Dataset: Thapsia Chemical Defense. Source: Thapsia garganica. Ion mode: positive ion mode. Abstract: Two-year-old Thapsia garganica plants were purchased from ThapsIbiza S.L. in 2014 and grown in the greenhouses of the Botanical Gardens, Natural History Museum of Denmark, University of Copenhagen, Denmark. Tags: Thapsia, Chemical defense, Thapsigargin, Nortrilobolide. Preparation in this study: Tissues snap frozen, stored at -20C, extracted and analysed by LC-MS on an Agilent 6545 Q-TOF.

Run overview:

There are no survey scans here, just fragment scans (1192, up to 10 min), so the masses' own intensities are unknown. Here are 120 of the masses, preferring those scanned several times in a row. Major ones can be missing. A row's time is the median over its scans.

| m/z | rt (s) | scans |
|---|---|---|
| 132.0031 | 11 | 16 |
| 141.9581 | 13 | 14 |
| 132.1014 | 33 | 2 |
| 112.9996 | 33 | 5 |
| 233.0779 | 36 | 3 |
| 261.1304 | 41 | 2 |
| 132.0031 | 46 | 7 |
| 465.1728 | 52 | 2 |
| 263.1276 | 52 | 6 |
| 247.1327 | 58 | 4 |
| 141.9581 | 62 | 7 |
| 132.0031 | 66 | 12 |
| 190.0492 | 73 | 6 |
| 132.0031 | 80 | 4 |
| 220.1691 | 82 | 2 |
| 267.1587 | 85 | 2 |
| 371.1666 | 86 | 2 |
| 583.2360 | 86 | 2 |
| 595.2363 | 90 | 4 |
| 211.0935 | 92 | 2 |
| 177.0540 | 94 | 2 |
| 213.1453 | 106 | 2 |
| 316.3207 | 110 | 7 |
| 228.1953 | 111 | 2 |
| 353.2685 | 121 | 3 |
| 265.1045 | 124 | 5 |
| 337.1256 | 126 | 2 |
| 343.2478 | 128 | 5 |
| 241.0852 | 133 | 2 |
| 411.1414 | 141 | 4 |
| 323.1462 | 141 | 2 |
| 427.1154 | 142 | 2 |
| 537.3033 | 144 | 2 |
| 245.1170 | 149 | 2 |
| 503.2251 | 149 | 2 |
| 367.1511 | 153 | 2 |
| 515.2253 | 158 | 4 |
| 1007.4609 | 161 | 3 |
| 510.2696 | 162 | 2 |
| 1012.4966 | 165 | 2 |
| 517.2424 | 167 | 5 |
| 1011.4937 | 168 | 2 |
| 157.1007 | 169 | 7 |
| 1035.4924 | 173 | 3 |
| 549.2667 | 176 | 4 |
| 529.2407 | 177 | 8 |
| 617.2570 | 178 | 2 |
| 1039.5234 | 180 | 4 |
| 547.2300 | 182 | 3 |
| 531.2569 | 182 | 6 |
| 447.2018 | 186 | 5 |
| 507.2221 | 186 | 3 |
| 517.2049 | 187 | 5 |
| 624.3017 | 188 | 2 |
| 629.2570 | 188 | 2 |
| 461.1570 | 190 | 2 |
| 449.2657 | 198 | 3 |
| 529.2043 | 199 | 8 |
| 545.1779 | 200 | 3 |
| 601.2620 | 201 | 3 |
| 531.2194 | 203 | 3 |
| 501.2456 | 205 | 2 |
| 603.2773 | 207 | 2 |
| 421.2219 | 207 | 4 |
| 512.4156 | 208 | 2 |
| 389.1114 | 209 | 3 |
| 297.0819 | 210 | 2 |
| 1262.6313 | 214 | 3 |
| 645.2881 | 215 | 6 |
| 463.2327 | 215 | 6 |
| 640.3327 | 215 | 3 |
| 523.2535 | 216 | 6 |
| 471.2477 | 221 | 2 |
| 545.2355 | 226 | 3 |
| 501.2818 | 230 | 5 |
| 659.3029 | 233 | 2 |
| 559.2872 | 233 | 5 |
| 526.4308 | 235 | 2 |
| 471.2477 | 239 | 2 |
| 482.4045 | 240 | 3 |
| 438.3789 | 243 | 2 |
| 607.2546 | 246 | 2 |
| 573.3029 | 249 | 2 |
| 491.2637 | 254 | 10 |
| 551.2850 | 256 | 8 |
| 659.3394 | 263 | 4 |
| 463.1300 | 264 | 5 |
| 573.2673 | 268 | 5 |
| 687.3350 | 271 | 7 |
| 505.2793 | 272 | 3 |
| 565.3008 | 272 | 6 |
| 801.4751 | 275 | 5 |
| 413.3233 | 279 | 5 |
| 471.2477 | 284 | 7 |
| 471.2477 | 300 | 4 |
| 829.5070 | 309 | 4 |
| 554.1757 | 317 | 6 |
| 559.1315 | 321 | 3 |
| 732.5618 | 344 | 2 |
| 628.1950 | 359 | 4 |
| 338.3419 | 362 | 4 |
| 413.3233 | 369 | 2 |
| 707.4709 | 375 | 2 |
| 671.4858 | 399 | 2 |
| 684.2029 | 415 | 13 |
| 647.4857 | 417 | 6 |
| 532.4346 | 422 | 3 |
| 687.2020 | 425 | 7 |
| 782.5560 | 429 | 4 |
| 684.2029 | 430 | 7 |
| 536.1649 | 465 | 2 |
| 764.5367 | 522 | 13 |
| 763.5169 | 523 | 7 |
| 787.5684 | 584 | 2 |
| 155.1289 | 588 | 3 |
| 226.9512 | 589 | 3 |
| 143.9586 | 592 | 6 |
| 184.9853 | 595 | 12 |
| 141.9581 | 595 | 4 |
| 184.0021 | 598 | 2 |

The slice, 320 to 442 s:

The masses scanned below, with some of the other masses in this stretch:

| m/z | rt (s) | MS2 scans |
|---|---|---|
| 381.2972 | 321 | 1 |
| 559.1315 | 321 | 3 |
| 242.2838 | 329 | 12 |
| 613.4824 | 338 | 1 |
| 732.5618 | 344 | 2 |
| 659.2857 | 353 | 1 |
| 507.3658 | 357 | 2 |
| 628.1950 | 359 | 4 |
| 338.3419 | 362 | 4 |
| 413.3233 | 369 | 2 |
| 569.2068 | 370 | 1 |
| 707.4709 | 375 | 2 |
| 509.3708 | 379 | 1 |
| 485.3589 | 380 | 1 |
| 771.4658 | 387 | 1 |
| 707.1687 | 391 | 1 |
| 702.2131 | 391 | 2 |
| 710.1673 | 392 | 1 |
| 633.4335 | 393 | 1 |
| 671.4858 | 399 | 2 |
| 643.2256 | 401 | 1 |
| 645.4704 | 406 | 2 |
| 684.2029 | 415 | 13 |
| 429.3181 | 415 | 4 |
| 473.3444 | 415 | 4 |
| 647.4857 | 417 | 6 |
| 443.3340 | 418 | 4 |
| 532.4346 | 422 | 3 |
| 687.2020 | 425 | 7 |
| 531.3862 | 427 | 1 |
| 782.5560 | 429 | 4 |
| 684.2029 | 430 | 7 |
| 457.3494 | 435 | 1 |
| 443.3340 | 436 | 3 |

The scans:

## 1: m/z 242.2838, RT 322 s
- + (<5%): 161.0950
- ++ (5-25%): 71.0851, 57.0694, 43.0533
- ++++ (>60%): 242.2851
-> The ion is C16H36N+. (p = 1.00). Likely class: Organonitrogen compounds.
Peak formulas, by exact mass:
- m/z 242.2851 C16H36N+ (precursor)
- m/z 71.0851 C5H11+
- m/z 57.0694 C4H9+
- m/z 43.0533 C3H7+

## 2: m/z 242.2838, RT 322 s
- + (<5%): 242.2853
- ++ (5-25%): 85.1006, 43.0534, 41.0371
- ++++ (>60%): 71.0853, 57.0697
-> The ion is C16H36N+. (p = 1.00).
Peak formulas, by exact mass:
- m/z 242.2853 C16H36N+ (precursor)
- m/z 85.1006 C6H13+
- m/z 71.0853 C5H11+
- m/z 57.0697 C4H9+
- m/z 43.0534 C3H7+

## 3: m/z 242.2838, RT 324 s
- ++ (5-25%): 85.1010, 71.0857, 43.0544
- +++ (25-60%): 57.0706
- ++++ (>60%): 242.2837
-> The ion is C16H36N+. (p = 1.00).
Peak formulas, by exact mass:
- m/z 242.2837 C16H36N+ (precursor)
- m/z 85.1010 C6H13+
- m/z 71.0857 C5H11+
- m/z 57.0706 C4H9+
- m/z 43.0544 C3H7+

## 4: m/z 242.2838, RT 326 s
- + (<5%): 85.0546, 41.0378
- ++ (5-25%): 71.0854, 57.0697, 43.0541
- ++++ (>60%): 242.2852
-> The ion is C16H36N+. (p = 1.00).
Peak formulas, by exact mass:
- m/z 242.2852 C16H36N+ (precursor)
- m/z 71.0854 C5H11+
- m/z 57.0697 C4H9+
- m/z 43.0541 C3H7+
- m/z 41.0378 C3H5+

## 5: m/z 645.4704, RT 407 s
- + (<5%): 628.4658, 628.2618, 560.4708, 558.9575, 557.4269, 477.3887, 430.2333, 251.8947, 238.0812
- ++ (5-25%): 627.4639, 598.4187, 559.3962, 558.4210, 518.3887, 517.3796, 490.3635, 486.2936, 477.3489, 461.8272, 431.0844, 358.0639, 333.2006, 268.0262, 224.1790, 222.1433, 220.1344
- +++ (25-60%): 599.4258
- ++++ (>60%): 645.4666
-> Ion formula probably C37H66NaO7+. This scan alone may not settle the call.

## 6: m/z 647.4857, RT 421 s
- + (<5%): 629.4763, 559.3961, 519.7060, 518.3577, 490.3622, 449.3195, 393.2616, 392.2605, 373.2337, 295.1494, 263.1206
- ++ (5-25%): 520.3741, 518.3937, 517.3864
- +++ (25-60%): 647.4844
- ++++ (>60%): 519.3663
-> Candidate ion formulas, none certain: C34H67N2O9+, score 0.46. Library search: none.

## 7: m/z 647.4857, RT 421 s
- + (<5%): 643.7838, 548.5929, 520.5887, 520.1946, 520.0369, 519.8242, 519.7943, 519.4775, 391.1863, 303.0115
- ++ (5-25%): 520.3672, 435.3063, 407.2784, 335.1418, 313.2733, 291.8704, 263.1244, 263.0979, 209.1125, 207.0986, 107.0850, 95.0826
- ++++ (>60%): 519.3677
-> Ion formula probably C37H68NaO7+. Another ion of the same compound would help confirm this. (p = 0.54).
Peak formulas, by exact mass:
- m/z 519.3677 C29H52NaO6+
- m/z 313.2733 C19H37O3+
- m/z 263.1244 C13H20NaO4+
- m/z 207.0986 C10H16NaO3+
- m/z 107.0850 C8H11+

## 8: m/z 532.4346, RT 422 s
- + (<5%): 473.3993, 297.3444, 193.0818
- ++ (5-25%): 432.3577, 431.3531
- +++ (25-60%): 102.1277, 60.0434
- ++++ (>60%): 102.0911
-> Candidate ion formulas, none certain: C33H58NO4+, score 0.70. Assuming C33H58NO4+: assigned product ions: 102.1277 C6H16N+, 102.0911 C5H12NO+, 60.0434 C2H6NO+. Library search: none.

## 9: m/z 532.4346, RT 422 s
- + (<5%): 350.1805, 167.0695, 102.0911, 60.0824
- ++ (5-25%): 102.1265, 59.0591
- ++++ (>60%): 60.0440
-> Candidate ion formulas, none certain: C33H58NO4+, score 0.74. Assuming C33H58NO4+: peaks explained: 167.0695 C9H11O3+, 102.1265 C6H16N+, 102.0911 C5H12NO+, 60.0440 C2H6NO+. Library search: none.

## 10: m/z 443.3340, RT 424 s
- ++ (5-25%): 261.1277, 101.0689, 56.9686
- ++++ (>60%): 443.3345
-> Ion formula probably C23H48NaO6+. This scan alone may not settle the call.

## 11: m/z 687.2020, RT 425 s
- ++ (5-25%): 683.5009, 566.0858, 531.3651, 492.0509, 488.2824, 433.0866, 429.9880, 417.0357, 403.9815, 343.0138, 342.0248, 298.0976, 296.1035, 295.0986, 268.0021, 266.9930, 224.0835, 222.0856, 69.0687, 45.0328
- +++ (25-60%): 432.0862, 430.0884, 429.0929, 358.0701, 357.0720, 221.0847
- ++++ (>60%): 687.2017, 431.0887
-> Low-mass fragments fit 69.0687 C5H9+, 45.0328 C2H5O+. Formula: undetermined. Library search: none.

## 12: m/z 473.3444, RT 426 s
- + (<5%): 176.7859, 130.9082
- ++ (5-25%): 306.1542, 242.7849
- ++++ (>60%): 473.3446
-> Ion formula probably C24H50NaO7+. This scan alone may not settle the call.

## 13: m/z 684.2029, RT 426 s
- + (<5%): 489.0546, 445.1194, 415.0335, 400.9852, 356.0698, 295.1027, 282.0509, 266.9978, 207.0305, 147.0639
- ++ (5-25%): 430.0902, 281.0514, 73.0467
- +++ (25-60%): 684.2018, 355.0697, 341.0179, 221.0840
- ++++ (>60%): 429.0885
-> Reads as siloxane background ion. (p = 0.95)

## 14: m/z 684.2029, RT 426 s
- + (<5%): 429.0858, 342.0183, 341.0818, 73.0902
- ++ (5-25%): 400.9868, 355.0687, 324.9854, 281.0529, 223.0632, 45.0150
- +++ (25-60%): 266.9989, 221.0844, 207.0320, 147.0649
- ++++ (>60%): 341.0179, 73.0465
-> Reads as siloxane background ion. (p = 0.95)

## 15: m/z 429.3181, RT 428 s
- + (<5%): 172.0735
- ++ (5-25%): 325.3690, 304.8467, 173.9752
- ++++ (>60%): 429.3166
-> Ion formula probably C22H46NaO6+. This scan alone may not settle the call.

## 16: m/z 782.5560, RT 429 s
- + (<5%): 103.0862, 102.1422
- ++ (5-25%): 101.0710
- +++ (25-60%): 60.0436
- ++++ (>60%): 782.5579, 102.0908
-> Low-mass fragments fit 101.0710 C4H9N2O+, 60.0436 C2H6NO+. Formula: undetermined. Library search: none.

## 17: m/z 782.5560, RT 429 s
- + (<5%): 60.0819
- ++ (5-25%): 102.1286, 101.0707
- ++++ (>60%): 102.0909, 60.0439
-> Low-mass fragments fit 102.1286 C6H16N+, 101.0707 C4H9N2O+, 60.0439 C2H6NO+. Formula: undetermined. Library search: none.

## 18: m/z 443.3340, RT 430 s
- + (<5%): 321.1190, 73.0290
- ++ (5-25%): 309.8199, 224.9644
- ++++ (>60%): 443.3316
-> Ion formula probably C23H48NaO6+. This scan alone may not settle the call.

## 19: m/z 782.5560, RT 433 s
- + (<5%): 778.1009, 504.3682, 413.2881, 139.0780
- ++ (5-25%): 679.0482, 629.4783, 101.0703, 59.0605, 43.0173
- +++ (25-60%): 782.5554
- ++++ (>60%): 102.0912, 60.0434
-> Low-mass fragments fit 101.0703 C4H9N2O+, 60.0434 C2H6NO+, 59.0605 C2H7N2+, 43.0173 C2H3O+. Formula: undetermined. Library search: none.

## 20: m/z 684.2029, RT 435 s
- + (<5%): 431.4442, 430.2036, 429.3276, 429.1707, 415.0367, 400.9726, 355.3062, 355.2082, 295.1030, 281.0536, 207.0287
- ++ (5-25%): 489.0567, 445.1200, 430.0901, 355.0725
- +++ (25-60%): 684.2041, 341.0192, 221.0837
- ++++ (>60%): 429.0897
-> Reads as siloxane background ion. (p = 0.95)

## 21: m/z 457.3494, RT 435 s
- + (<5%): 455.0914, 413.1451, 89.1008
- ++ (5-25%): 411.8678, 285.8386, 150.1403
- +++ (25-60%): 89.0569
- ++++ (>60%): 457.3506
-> Ion formula probably C24H50NaO6+. This scan alone may not settle the call.

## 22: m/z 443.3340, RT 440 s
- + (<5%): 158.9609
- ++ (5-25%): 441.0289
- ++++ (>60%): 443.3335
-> Ion formula probably C23H48NaO6+. This scan alone may not settle the call.

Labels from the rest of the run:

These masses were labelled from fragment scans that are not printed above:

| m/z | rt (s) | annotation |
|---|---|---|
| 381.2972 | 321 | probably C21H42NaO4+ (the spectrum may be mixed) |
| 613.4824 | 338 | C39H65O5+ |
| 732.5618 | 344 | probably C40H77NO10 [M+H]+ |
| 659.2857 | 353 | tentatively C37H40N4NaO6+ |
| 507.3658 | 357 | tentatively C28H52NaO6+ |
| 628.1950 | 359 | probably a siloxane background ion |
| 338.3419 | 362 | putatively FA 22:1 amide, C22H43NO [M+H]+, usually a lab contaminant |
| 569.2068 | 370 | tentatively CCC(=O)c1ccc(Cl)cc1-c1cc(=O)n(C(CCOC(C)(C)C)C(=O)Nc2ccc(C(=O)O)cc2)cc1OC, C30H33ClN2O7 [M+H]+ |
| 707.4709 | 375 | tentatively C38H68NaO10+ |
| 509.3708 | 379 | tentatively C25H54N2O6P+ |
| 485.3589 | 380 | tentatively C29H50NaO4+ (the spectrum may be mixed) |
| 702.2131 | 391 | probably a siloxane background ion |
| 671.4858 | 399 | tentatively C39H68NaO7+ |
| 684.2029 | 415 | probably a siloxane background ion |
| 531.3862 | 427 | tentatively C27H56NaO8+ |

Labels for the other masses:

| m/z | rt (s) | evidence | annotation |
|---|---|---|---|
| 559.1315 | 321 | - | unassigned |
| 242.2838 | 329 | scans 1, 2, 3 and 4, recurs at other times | C16H36N+ (perhaps background, or a peak's tail) |
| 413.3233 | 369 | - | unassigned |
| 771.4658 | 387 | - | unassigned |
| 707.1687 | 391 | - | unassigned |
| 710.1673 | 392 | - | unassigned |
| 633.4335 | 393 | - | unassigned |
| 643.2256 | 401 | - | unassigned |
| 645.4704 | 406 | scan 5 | tentatively C37H66NaO7+ |
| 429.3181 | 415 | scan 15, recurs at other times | tentatively C22H46NaO6+ (perhaps background, or a peak's tail) |
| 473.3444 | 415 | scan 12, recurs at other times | tentatively C24H50NaO7+ (perhaps background, or a peak's tail) |
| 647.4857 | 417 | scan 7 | tentatively C37H68NaO7+ |
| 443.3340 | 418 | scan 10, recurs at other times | tentatively C23H48NaO6+ (perhaps background, or a peak's tail) |
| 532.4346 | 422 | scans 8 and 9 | unassigned |
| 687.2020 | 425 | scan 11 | unassigned |
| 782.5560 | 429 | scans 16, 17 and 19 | unassigned |
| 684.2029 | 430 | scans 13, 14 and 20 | probably a siloxane background ion |
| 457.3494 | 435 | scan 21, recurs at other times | tentatively C24H50NaO6+ (perhaps background, or a peak's tail) |
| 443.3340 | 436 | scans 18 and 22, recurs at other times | tentatively C23H48NaO6+ (perhaps background, or a peak's tail) |